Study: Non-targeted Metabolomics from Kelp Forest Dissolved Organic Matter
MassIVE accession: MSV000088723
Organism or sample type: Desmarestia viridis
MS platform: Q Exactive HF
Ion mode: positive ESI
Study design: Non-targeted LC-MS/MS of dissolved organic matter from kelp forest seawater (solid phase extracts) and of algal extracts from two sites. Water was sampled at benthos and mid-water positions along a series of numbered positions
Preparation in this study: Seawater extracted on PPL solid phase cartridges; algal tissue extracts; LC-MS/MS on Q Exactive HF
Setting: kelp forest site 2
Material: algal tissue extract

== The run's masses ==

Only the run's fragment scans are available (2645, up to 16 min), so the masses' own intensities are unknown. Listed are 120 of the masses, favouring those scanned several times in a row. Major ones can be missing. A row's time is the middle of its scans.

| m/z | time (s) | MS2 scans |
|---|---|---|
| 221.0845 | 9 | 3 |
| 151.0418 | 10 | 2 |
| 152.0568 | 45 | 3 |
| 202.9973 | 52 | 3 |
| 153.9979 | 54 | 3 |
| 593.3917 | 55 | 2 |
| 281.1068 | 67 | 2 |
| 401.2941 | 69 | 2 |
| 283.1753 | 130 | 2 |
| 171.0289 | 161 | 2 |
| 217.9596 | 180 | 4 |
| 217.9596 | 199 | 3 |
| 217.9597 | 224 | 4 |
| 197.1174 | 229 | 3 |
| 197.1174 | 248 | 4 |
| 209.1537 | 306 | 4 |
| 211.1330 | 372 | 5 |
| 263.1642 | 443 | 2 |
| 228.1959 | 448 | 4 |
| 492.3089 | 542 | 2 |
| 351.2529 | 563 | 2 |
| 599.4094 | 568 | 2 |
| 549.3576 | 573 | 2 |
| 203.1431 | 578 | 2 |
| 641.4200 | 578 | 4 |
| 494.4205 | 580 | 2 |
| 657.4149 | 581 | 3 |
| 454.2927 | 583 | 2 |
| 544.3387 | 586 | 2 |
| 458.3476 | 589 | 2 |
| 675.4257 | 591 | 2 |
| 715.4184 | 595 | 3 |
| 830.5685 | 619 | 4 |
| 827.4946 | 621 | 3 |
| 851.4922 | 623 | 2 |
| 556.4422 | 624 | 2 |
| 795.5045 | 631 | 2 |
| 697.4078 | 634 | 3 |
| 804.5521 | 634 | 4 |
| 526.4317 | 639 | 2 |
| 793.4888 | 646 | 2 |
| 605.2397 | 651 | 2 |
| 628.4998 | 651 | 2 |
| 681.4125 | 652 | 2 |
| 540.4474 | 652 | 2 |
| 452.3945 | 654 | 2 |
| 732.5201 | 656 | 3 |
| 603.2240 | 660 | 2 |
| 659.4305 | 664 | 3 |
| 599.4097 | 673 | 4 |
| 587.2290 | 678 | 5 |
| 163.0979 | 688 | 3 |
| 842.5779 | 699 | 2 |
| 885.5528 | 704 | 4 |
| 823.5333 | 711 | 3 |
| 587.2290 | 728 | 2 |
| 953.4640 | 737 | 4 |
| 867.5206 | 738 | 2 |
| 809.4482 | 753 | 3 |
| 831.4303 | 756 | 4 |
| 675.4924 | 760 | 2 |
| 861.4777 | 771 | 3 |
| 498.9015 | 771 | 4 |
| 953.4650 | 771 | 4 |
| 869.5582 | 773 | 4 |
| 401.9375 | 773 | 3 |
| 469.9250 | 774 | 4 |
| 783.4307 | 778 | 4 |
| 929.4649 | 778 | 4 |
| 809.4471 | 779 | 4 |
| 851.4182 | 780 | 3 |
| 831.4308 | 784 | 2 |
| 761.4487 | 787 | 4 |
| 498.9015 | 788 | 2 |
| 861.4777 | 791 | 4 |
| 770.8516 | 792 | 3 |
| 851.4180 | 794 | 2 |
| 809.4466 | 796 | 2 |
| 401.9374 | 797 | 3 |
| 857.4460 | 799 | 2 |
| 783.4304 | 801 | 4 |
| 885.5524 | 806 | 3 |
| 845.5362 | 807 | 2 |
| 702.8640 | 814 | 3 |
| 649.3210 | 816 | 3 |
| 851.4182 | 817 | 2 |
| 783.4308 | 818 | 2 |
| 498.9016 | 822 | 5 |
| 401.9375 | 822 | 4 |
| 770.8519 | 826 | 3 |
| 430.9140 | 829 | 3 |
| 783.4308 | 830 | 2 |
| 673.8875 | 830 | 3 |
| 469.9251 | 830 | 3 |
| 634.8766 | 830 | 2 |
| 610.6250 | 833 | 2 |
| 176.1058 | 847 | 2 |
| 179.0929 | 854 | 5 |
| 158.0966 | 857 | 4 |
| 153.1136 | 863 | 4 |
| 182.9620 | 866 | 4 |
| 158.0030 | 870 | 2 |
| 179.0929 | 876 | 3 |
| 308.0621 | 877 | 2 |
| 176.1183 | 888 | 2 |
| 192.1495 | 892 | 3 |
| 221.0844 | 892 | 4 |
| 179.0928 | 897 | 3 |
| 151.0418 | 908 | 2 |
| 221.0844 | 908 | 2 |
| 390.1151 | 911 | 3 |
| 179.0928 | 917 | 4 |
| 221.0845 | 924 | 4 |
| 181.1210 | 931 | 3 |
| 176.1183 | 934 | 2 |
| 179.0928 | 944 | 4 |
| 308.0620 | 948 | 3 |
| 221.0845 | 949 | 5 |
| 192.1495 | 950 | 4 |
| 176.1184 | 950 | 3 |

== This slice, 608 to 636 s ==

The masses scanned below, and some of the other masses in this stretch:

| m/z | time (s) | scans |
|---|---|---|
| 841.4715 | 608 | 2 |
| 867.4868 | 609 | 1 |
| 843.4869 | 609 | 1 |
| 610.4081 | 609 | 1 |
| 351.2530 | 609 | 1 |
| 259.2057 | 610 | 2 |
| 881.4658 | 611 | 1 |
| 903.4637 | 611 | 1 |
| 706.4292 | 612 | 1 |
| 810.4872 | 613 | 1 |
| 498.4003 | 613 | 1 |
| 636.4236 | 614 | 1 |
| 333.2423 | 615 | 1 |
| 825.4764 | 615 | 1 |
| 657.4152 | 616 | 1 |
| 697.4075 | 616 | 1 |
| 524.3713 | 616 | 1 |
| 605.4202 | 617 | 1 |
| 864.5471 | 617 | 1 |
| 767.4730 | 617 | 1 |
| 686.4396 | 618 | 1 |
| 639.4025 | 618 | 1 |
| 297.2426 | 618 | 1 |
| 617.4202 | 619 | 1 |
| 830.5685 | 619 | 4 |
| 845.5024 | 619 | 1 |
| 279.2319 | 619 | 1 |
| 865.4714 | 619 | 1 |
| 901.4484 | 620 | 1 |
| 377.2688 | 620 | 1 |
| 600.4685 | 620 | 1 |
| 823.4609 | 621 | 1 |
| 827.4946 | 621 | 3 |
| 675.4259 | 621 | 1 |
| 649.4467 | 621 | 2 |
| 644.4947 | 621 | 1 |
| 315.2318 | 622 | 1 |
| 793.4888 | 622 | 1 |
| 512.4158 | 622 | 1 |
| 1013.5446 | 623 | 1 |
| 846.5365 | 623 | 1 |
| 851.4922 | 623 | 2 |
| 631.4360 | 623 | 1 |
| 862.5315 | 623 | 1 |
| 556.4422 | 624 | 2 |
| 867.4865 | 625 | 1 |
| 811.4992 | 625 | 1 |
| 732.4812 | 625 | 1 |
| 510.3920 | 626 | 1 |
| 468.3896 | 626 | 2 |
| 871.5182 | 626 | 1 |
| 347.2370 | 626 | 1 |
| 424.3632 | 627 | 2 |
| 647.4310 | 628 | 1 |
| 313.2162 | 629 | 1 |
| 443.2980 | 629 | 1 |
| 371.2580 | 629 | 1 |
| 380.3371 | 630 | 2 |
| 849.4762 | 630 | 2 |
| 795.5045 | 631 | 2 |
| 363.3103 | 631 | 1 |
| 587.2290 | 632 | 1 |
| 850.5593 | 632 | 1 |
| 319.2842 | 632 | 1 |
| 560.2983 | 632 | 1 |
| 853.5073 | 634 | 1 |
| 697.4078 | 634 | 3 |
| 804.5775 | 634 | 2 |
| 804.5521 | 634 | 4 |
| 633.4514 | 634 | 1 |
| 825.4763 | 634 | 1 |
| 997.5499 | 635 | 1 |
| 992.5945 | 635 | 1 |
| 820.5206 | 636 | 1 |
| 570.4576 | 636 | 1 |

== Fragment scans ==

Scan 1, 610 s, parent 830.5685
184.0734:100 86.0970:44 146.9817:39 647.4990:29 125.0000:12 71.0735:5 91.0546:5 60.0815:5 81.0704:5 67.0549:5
Composition C46H82NNaO8P+; not identified further. Confidence 0.92. Likely class: Glycerophospholipids.
Peaks:
  m/z 60.0815 C3H10N+
  m/z 67.0549 C5H7+
  m/z 81.0704 C6H9+
  m/z 86.0970 C5H12N+
  m/z 91.0546 C7H7+
  m/z 146.9817 C2H5NaO4P+

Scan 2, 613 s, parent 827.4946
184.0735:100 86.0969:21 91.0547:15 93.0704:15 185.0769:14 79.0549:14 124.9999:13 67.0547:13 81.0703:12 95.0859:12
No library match. No formula scored well. By mass alone: 95.0859 C7H11+, 93.0704 C7H9+, 91.0547 C7H7+, 86.0969 C5H12N+, 81.0703 C6H9+, 79.0549 C6H7+, 67.0547 C5H7+.

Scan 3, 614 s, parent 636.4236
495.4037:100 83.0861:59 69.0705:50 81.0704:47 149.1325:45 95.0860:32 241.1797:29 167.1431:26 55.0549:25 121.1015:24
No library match. No formula scored well. By mass alone: 121.1015 C9H13+, 95.0860 C7H11+, 83.0861 C6H11+, 81.0704 C6H9+, 69.0705 C5H9+.

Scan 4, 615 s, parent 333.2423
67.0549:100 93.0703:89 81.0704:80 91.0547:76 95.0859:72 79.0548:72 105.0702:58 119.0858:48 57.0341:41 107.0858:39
Composition C21H33O3+; not identified further. Confidence 1.00.
Peaks:
  m/z 57.0341 C3H5O+
  m/z 67.0549 C5H7+
  m/z 79.0548 C6H7+
  m/z 81.0704 C6H9+
  m/z 91.0547 C7H7+
  m/z 93.0703 C7H9+
  m/z 95.0859 C7H11+
  m/z 105.0702 C8H9+
  m/z 107.0858 C8H11+
  m/z 119.0858 C9H11+

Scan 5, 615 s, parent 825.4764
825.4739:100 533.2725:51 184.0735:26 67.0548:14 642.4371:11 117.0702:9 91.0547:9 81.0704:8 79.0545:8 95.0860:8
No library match. No formula scored well. By mass alone: 117.0702 C9H9+, 95.0860 C7H11+, 91.0547 C7H7+, 81.0704 C6H9+, 79.0545 C6H7+, 67.0548 C5H7+.

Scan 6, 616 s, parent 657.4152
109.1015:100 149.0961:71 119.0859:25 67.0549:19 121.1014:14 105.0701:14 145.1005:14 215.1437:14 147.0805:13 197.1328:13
Composition C42H57O6+; not identified further. Confidence 0.99. Likely class: Prenol lipids.
Chance of each structure:
  CC(=O)OC1CC(C)(C)C(=C=CC(=CC=CC(C)=CC=CC=C(C)C=CC=C(C)C(=O)CC23OC2(C)CC(O)CC3(C)C)CO)C(C)(O)C1 as [M+H-H2O]+, p=0.23
  CC(=O)OC1CC(C)(C)C(=C=CC(C)=CC=CC(C)=CC=CC=C(C)C=CC=C(C#CC23OC2(C)CC(O)CC3(C)C)CO)C(C)(O)C1 as [M+H]+, p=0.04
  none of these, p=0.73
Peaks:
  m/z 67.0549 C5H7+
  m/z 105.0701 C8H9+
  m/z 109.1015 C8H13+
  m/z 119.0859 C9H11+
  m/z 121.1014 C9H13+
  m/z 147.0805 C10H11O+
  m/z 149.0961 C10H13O+
  m/z 197.1328 C15H17+
  m/z 215.1437 C15H19O+

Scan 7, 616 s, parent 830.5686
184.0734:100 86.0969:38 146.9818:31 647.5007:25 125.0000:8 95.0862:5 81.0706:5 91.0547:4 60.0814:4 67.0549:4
Composition C46H82NNaO8P+; not identified further. Confidence 0.92. Likely class: Glycerophospholipids.
Peaks:
  m/z 60.0814 C3H10N+
  m/z 67.0549 C5H7+
  m/z 81.0706 C6H9+
  m/z 86.0969 C5H12N+
  m/z 91.0547 C7H7+
  m/z 95.0862 C7H11+
  m/z 146.9818 C2H5NaO4P+
  m/z 647.5007 C34H73NaO7P+

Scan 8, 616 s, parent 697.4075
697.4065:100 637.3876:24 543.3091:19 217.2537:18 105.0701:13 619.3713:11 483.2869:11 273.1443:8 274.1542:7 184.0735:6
[M+Na]+ of C42H58O7; a weak lead is CC(=O)OC1CC(C)(C)C(=C=CC(=CC=CC(C)=CC=CC=C(C)C=CC=C(C)C(=O)CC23OC2(C)CC(O)CC3(C)C)CO)C(C)(O)C1 or something close to it. Confidence 0.52. Likely class: Prenol lipids. Another ion of the same compound would help confirm this.
Peaks:
  m/z 105.0701 C8H9+
  m/z 274.1542 C15H23NaO3+•
  m/z 543.3091 C33H44NaO5+
  m/z 637.3876 C40H54NaO5+ loss of C2H4O2
  m/z 697.4065 C42H58NaO7+ precursor

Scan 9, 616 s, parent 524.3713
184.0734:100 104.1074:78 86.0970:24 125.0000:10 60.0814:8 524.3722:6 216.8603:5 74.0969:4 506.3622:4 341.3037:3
LPC 18:0, C26H54NO7P, [M+H]+; lysophosphatidylcholine by its class-specific fragments.
Peaks:
  m/z 60.0814 C3H10N+
  m/z 74.0969 C4H12N+
  m/z 86.0970 C5H12N+
  m/z 104.1074 C5H14NO+
  m/z 125.0000 C2H6O4P+
  m/z 184.0734 C5H15NO4P+
  m/z 524.3722 C26H55NO7P+ precursor

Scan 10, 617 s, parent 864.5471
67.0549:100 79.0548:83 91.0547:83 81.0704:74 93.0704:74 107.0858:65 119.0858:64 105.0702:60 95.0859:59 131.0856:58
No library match. No formula scored well. By mass alone: 131.0856 C10H11+, 119.0858 C9H11+, 107.0858 C8H11+, 105.0702 C8H9+, 95.0859 C7H11+, 93.0704 C7H9+, 91.0547 C7H7+, 81.0704 C6H9+, 79.0548 C6H7+, 67.0549 C5H7+.

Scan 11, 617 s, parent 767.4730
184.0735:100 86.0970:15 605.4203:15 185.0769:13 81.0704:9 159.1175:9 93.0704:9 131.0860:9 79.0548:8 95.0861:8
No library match. No formula scored well. By mass alone: 159.1175 C12H15+, 131.0860 C10H11+, 95.0861 C7H11+, 93.0704 C7H9+, 86.0970 C5H12N+, 81.0704 C6H9+, 79.0548 C6H7+.

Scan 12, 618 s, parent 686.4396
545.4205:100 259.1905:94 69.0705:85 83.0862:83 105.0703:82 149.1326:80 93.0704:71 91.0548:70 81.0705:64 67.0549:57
Tentative composition C36H65NO9P+.
Peaks:
  m/z 67.0549 C5H7+
  m/z 69.0705 C5H9+
  m/z 81.0705 C6H9+
  m/z 83.0862 C6H11+
  m/z 91.0548 C7H7+
  m/z 93.0704 C7H9+
  m/z 105.0703 C8H9+
  m/z 149.1326 C11H17+
  m/z 259.1905 C14H27O4+
  m/z 545.4205 C34H57O5+

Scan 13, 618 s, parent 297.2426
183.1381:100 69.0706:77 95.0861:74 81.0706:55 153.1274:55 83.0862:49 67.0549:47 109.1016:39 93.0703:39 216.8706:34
Composition C18H33O3+; not identified further. Confidence 1.00. Likely class: Fatty Acyls.
Peaks:
  m/z 67.0549 C5H7+
  m/z 69.0706 C5H9+
  m/z 81.0706 C6H9+
  m/z 83.0862 C6H11+
  m/z 93.0703 C7H9+
  m/z 95.0861 C7H11+
  m/z 109.1016 C8H13+
  m/z 153.1274 C10H17O+
  m/z 183.1381 C11H19O2+

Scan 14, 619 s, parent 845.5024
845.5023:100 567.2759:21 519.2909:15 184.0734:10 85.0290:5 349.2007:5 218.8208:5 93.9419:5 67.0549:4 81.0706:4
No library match. No formula scored well. By mass alone: 85.0290 C4H5O2+, 81.0706 C6H9+, 67.0549 C5H7+.

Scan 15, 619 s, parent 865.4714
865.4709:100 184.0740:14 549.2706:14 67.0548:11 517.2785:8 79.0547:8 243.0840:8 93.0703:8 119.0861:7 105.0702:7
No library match. No formula scored well. By mass alone: 119.0861 C9H11+, 105.0702 C8H9+, 93.0703 C7H9+, 79.0547 C6H7+, 67.0548 C5H7+.

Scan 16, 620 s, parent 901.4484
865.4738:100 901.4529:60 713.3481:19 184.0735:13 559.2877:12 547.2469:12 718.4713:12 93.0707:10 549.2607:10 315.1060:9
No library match. No formula scored well. Mass differences fit HCl to 865.4738.

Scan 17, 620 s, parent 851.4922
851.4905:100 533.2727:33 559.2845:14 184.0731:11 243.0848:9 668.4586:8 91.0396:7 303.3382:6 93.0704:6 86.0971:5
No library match. No formula scored well. By mass alone: 93.0704 C7H9+, 91.0396 C3H7O3+, 86.0971 C5H12N+.

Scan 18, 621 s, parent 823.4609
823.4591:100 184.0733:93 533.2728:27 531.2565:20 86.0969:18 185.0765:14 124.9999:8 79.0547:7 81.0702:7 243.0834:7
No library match. No formula scored well. By mass alone: 86.0969 C5H12N+, 81.0702 C6H9+, 79.0547 C6H7+.

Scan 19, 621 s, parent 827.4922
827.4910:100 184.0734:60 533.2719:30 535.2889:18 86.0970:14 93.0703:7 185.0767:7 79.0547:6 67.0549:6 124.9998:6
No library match. No formula scored well. By mass alone: 93.0703 C7H9+, 86.0970 C5H12N+, 79.0547 C6H7+, 67.0549 C5H7+.

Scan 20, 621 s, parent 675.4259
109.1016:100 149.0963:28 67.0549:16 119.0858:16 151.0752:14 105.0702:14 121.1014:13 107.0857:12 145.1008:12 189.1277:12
Elutes with scan 8, and the two masses fit one molecule, C42H58O7, as [M+Na]+ there and [M+H]+ here. [M+H]+ of C42H58O7; a weak lead is CC(=O)OC1CC(C)(C)C(=C=CC(=CC=CC(C)=CC=CC=C(C)C=CC=C(C)C(=O)CC23OC2(C)CC(O)CC3(C)C)CO)C(C)(O)C1 or something close to it. Confidence 0.52. Likely class: Prenol lipids.
Chance of each structure for C42H58O7 [M+H]+:
  CC(=O)OC1CC(C)(C)C(=C=CC(=CC=CC(C)=CC=CC=C(C)C=CC=C(C)C(=O)CC23OC2(C)CC(O)CC3(C)C)CO)C(C)(O)C1, p=0.26
  CC(=O)OC1CC(C)(C)C(=C2OC2C(C)=CC=CC(C)=CC=CC=C(C)C=CC=C(C)C(=O)CC23OC2(C)CC(O)CC3(C)C)C(C)(O)C1, p=0.04
  none of these, p=0.70
Peaks:
  m/z 67.0549 C5H7+
  m/z 105.0702 C8H9+
  m/z 107.0857 C8H11+
  m/z 109.1016 C8H13+
  m/z 119.0858 C9H11+
  m/z 121.1014 C9H13+
  m/z 145.1008 C11H13+
  m/z 149.0963 C10H13O+
  m/z 151.0752 C9H11O2+
  m/z 189.1277 C13H17O+

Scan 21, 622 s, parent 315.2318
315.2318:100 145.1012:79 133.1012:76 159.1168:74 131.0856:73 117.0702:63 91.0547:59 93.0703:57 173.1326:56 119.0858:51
A weak lead: FA 20:5;O methyl ester, C21H32O3, [M+H-H2O]+. Confidence 0.68.
Peaks:
  m/z 91.0547 C7H7+
  m/z 93.0703 C7H9+
  m/z 117.0702 C9H9+
  m/z 119.0858 C9H11+
  m/z 131.0856 C10H11+
  m/z 133.1012 C10H13+
  m/z 145.1012 C11H13+
  m/z 159.1168 C12H15+
  m/z 173.1326 C13H17+
  m/z 315.2318 C21H31O2+ precursor

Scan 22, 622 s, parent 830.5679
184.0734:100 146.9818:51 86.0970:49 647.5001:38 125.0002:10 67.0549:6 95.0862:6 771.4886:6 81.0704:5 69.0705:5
Composition C46H82NNaO8P+; not identified further. Confidence 0.92. Likely class: Glycerophospholipids.
Peaks:
  m/z 67.0549 C5H7+
  m/z 69.0705 C5H9+
  m/z 81.0704 C6H9+
  m/z 86.0970 C5H12N+
  m/z 95.0862 C7H11+
  m/z 146.9818 C2H5NaO4P+
  m/z 647.5001 C34H73NaO7P+

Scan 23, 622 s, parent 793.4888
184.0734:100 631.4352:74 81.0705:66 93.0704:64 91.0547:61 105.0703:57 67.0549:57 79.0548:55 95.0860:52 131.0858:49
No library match. No formula scored well. By mass alone: 131.0858 C10H11+, 105.0703 C8H9+, 95.0860 C7H11+, 93.0704 C7H9+, 91.0547 C7H7+, 81.0705 C6H9+, 79.0548 C6H7+, 67.0549 C5H7+.

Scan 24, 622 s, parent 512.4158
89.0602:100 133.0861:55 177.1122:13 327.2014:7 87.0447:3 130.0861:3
Ion C26H58NO8+, likely [M+NH4]+ of C26H54O8; structure open. Confidence 0.93. Likely class: Organooxygen compounds.
Chance of each structure for C26H54O8 [M+NH4]+:
  Dodecylheptaglycol, CCCCCCCCCCCCOCCOCCOCCOCCOCCOCCOCCO, p=0.32
  CCCCCCCCCCC(C)OCCOCCOCCOCCOCCOCCOCCO (in silico), p=0.04
  none of these, p=0.64
Peaks:
  m/z 89.0602 C4H9O2+
  m/z 133.0861 C6H13O3+
  m/z 177.1122 C8H17O4+

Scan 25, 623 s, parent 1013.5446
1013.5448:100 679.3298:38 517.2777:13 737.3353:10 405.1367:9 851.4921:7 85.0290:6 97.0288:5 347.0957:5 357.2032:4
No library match. No formula scored well. By mass alone: 97.0288 C5H5O2+, 85.0290 C4H5O2+.

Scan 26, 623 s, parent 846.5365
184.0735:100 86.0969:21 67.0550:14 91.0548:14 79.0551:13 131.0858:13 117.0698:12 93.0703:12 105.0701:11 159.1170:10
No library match. No formula scored well. By mass alone: 159.1170 C12H15+, 131.0858 C10H11+, 105.0701 C8H9+, 93.0703 C7H9+, 91.0548 C7H7+, 86.0969 C5H12N+.

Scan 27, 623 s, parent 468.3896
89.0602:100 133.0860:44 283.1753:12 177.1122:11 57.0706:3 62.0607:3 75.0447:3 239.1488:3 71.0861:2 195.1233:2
Ion C24H54NO7+, likely [M+NH4]+ of C24H50O7; structure open. Confidence 0.89. Likely class: Organooxygen compounds.
Chance of each structure for C24H50O7 [M+NH4]+:
  Hexaethylene glycol monododecyl ether, CCCCCCCCCCCCOCCOCCOCCOCCOCCOCCO, p=0.15
  CCCCCCCCCCC(C)OCCOCCOCCOCCOCCOCCO (in silico), p=0.05
  CCCCCCCC(CCCC)OCCOCCOCCOCCOCCOCCO, p=0.04
  none of these, p=0.76
Peaks:
  m/z 283.1753 C12H27O7+

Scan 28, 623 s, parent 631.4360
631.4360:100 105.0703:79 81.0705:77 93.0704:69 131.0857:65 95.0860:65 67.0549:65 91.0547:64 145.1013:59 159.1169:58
Tentative composition C41H59O5+. Confidence 0.55.
Peaks:
  m/z 67.0549 C5H7+
  m/z 81.0705 C6H9+
  m/z 91.0547 C7H7+
  m/z 93.0704 C7H9+
  m/z 95.0860 C7H11+
  m/z 105.0703 C8H9+
  m/z 131.0857 C10H11+
  m/z 145.1013 C11H13+
  m/z 159.1169 C12H15+
  m/z 631.4360 C41H59O5+ precursor

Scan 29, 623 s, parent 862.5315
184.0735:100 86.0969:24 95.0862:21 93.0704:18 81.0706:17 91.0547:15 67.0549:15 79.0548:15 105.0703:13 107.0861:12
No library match. No formula scored well. By mass alone: 107.0861 C8H11+, 105.0703 C8H9+, 95.0862 C7H11+, 93.0704 C7H9+, 91.0547 C7H7+, 86.0969 C5H12N+, 81.0706 C6H9+, 79.0548 C6H7+, 67.0549 C5H7+.

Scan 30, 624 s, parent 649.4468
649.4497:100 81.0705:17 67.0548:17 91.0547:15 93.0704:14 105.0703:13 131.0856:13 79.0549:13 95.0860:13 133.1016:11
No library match. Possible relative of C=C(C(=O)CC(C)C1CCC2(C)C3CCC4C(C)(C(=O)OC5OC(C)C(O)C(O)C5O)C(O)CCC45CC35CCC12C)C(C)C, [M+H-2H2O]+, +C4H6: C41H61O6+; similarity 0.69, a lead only. Candidate ion formulas, none certain: C41H61O6+ 0.74. The first would be C41H60O6 as [M+H]+. If C41H61O6+: fragment formulas: 133.1016 C10H13+, 131.0856 C10H11+, 105.0703 C8H9+, 95.0860 C7H11+, 93.0704 C7H9+, 91.0547 C7H7+, 81.0705 C6H9+, 79.0549 C6H7+, 67.0548 C5H7+.

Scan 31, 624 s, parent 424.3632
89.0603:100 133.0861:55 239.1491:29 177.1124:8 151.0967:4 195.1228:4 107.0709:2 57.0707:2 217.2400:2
Likely Laureth-5, CCCCCCCCCCCCOCCOCCOCCOCCOCCO or a close isomer (C22H46O6, [M+NH4]+). Confidence 0.78. Likely class: Organooxygen compounds.
Chance of each structure for C22H46O6 [M+NH4]+:
  Laureth-5, CCCCCCCCCCCCOCCOCCOCCOCCOCCO, p=0.49
  CCCCCCCCCCC(C)OCCOCCOCCOCCOCCO, p=0.17
  CCCCCCCCCC(CC)OCCOCCOCCOCCOCCO, p=0.09
  CCCCCCCC(CCCC)OCCOCCOCCOCCOCCO, p=0.04
  none of these, p=0.21
Peaks:
  m/z 151.0967 C6H15O4+
  m/z 239.1491 C10H23O6+

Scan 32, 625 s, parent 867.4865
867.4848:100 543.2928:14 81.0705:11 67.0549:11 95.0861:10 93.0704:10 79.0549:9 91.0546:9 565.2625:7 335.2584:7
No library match. No formula scored well. By mass alone: 95.0861 C7H11+, 93.0704 C7H9+, 91.0546 C7H7+, 81.0705 C6H9+, 79.0549 C6H7+, 67.0549 C5H7+.

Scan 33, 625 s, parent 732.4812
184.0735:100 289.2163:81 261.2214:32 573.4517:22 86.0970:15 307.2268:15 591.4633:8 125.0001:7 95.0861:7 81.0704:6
Tentative composition C38H71NO10P+. Confidence 0.64. Likely class: Glycerophospholipids.
Peaks:
  m/z 81.0704 C6H9+
  m/z 86.0970 C5H12N+
  m/z 95.0861 C7H11+
  m/z 125.0001 C2H6O4P+
  m/z 184.0735 C5H15NO4P+
  m/z 261.2214 C18H29O+
  m/z 289.2163 C19H29O2+
  m/z 573.4517 C36H61O5+
  m/z 591.4633 C36H63O6+

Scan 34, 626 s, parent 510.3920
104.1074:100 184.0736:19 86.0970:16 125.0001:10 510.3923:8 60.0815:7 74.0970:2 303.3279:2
LPC O-18:0, C26H56NO6P, [M+H]+ (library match). Belongs to ether lysophosphatidylcholine.
Peaks:
  m/z 60.0815 C3H10N+
  m/z 86.0970 C5H12N+
  m/z 104.1074 C5H14NO+
  m/z 125.0001 C2H6O4P+
  m/z 184.0736 C5H15NO4P+
  m/z 510.3923 C26H57NO6P+ precursor

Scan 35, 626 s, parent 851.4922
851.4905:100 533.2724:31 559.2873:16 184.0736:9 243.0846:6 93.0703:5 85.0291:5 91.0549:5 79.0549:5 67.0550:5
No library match. No formula scored well. By mass alone: 93.0703 C7H9+, 91.0549 C7H7+, 85.0291 C4H5O2+, 79.0549 C6H7+.

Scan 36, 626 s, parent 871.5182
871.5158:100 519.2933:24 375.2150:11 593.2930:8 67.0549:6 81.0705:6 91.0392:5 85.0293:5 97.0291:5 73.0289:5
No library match. No formula scored well. By mass alone: 97.0291 C5H5O2+, 91.0392 C3H7O3+, 81.0705 C6H9+, 73.0289 C3H5O2+, 67.0549 C5H7+.

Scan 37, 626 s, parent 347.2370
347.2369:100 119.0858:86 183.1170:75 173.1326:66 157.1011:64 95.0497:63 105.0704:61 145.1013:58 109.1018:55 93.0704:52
Tentative composition C25H31O+. Confidence 0.59.
Peaks:
  m/z 93.0704 C7H9+
  m/z 95.0497 C6H7O+
  m/z 105.0704 C8H9+
  m/z 109.1018 C8H13+
  m/z 119.0858 C9H11+
  m/z 145.1013 C11H13+
  m/z 157.1011 C12H13+
  m/z 173.1326 C13H17+
  m/z 183.1170 C14H15+
  m/z 347.2369 C25H31O+ precursor

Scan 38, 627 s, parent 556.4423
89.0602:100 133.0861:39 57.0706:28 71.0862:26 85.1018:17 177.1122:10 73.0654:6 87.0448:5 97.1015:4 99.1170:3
Likely Octaethylene glycol monododecyl ether, CCCCCCCCCCCCOCCOCCOCCOCCOCCOCCOCCOCCO or a close isomer (C28H58O9, [M+NH4]+). Confidence 0.74. Likely class: Organooxygen compounds.
Peaks:
  m/z 57.0706 C4H9+
  m/z 71.0862 C5H11+
  m/z 73.0654 C4H9O+
  m/z 85.1018 C6H13+
  m/z 87.0448 C4H7O2+
  m/z 89.0602 C4H9O2+
  m/z 133.0861 C6H13O3+
  m/z 177.1122 C8H17O4+

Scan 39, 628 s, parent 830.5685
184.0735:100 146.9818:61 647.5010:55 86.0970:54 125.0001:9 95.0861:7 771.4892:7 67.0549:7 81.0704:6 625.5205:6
Composition C46H82NNaO8P+; not identified further. Confidence 0.92. Likely class: Glycerophospholipids.
Peaks:
  m/z 67.0549 C5H7+
  m/z 81.0704 C6H9+
  m/z 86.0970 C5H12N+
  m/z 95.0861 C7H11+
  m/z 146.9818 C2H5NaO4P+
  m/z 647.5010 C34H73NaO7P+

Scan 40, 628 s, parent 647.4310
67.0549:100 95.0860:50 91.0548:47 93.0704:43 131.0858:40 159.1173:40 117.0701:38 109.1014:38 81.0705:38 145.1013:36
Formula only (level 4): C41H58O6, [M+H]+.
Peaks:
  m/z 67.0549 C5H7+
  m/z 81.0705 C6H9+
  m/z 91.0548 C7H7+
  m/z 93.0704 C7H9+
  m/z 95.0860 C7H11+
  m/z 109.1014 C8H13+
  m/z 117.0701 C9H9+
  m/z 131.0858 C10H11+
  m/z 145.1013 C11H13+
  m/z 159.1173 C12H15+

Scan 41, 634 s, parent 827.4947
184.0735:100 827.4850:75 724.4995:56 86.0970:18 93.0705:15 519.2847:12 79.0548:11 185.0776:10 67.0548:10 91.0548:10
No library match. No formula scored well. By mass alone: 93.0705 C7H9+, 91.0548 C7H7+, 86.0970 C5H12N+, 79.0548 C6H7+, 67.0548 C5H7+.

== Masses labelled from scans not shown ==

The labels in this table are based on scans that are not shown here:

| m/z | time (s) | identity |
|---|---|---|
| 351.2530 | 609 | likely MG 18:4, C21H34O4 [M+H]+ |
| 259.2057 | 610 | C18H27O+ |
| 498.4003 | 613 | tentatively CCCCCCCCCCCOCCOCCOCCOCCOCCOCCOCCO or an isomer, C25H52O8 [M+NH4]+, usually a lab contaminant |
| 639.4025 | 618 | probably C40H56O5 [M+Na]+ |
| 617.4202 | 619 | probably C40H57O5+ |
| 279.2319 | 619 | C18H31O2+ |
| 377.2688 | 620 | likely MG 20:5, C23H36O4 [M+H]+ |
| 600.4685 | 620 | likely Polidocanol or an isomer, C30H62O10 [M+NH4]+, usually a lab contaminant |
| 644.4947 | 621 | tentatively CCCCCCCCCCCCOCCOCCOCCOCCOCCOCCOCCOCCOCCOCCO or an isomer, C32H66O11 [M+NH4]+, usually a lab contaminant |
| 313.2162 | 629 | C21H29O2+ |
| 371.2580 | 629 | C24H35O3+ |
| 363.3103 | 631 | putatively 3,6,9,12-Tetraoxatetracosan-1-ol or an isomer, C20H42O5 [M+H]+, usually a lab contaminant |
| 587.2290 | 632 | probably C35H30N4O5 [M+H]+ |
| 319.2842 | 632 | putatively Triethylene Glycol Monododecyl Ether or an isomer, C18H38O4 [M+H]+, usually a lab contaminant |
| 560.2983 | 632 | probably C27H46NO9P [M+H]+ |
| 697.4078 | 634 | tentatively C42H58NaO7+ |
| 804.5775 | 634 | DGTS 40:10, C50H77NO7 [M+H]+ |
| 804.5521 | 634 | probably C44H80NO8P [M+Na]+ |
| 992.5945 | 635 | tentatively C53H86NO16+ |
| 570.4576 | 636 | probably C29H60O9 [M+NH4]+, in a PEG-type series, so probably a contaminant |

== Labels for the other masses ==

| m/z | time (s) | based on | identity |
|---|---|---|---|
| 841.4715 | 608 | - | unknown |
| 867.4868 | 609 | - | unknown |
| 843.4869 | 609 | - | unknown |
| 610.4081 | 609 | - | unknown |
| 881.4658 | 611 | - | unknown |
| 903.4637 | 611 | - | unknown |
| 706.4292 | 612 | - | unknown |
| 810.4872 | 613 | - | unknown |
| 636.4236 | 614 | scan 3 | unknown |
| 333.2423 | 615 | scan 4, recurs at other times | C21H33O3+ (perhaps background, or a peak's tail) |
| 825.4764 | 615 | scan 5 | unknown |
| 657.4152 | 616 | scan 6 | C42H57O6+ |
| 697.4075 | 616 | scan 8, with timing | probably [M+Na]+ of the molecule that gives 675.4259 (C42H58O7) |
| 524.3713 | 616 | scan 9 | LPC 18:0, C26H54NO7P [M+H]+ |
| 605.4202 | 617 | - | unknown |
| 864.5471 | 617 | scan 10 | unknown |
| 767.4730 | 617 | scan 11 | unknown |
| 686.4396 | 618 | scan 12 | tentatively C36H65NO9P+ |
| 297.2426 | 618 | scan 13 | C18H33O3+ |
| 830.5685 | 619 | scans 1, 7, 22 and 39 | C46H82NNaO8P+ |
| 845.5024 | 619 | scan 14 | unknown |
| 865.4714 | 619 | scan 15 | unknown |
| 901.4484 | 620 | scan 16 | unknown |
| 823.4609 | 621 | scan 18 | unknown |
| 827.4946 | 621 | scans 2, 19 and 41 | unknown |
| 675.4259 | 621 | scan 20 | tentatively CC(=O)OC1CC(C)(C)C(=C=CC(=CC=CC(C)=CC=CC=C(C)C=CC=C(C)C(=O)CC23OC2(C)CC(O)CC3(C)C)CO)C(C)(O)C1 or an isomer, C42H58O7 [M+H]+ |
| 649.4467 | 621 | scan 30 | unknown |
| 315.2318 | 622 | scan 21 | tentatively FA 20:5;O methyl ester, C21H32O3 [M+H-H2O]+ |
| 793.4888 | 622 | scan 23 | unknown |
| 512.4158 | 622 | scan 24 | probably C26H54O8 [M+NH4]+, in a PEG-type series, so probably a contaminant |
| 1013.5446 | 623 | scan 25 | unknown |
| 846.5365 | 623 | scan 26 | unknown |
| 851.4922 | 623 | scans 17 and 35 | unknown |
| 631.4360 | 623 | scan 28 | tentatively C41H59O5+ |
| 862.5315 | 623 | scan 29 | unknown |
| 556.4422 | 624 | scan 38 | likely Octaethylene glycol monododecyl ether or an isomer, C28H58O9 [M+NH4]+, usually a lab contaminant |
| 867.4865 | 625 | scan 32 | unknown |
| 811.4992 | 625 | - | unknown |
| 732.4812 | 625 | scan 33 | tentatively C38H71NO10P+ |
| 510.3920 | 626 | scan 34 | putatively LPC O-18:0, C26H56NO6P [M+H]+ |
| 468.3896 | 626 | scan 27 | probably C24H50O7 [M+NH4]+, in a PEG-type series, so probably a contaminant |
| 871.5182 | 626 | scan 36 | unknown |
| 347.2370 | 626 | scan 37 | tentatively C25H31O+ |
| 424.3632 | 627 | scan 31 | likely Laureth-5 or an isomer, C22H46O6 [M+NH4]+, usually a lab contaminant |
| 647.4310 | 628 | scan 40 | probably C41H58O6 [M+H]+ |
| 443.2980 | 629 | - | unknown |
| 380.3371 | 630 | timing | probably [M+NH4]+ of the molecule that gives 363.3103 (putatively 3,6,9,12-Tetraoxatetracosan-1-ol or an isomer), usually a lab contaminant |
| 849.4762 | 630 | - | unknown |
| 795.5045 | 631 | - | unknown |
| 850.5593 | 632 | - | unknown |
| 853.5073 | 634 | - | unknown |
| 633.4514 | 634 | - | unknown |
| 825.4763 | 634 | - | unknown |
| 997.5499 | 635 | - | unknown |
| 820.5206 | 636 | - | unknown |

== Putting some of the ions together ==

- At 621 s, 2 masses probably come from one molecule, tentatively CC(=O)OC1CC(C)(C)C(=C=CC(=CC=CC(C)=CC=CC=C(C)C=CC=C(C)C(=O)CC23OC2(C)CC(O)CC3(C)C)CO)C(C)(O)C1 or an isomer (C42H58O7): 675.4259 [M+H]+ and 697.4075 [M+Na]+.
- At 631 s, 2 masses probably come from one molecule, putatively 3,6,9,12-Tetraoxatetracosan-1-ol or an isomer (C20H42O5), usually a lab contaminant: 363.3103 [M+H]+ and 380.3371 [M+NH4]+.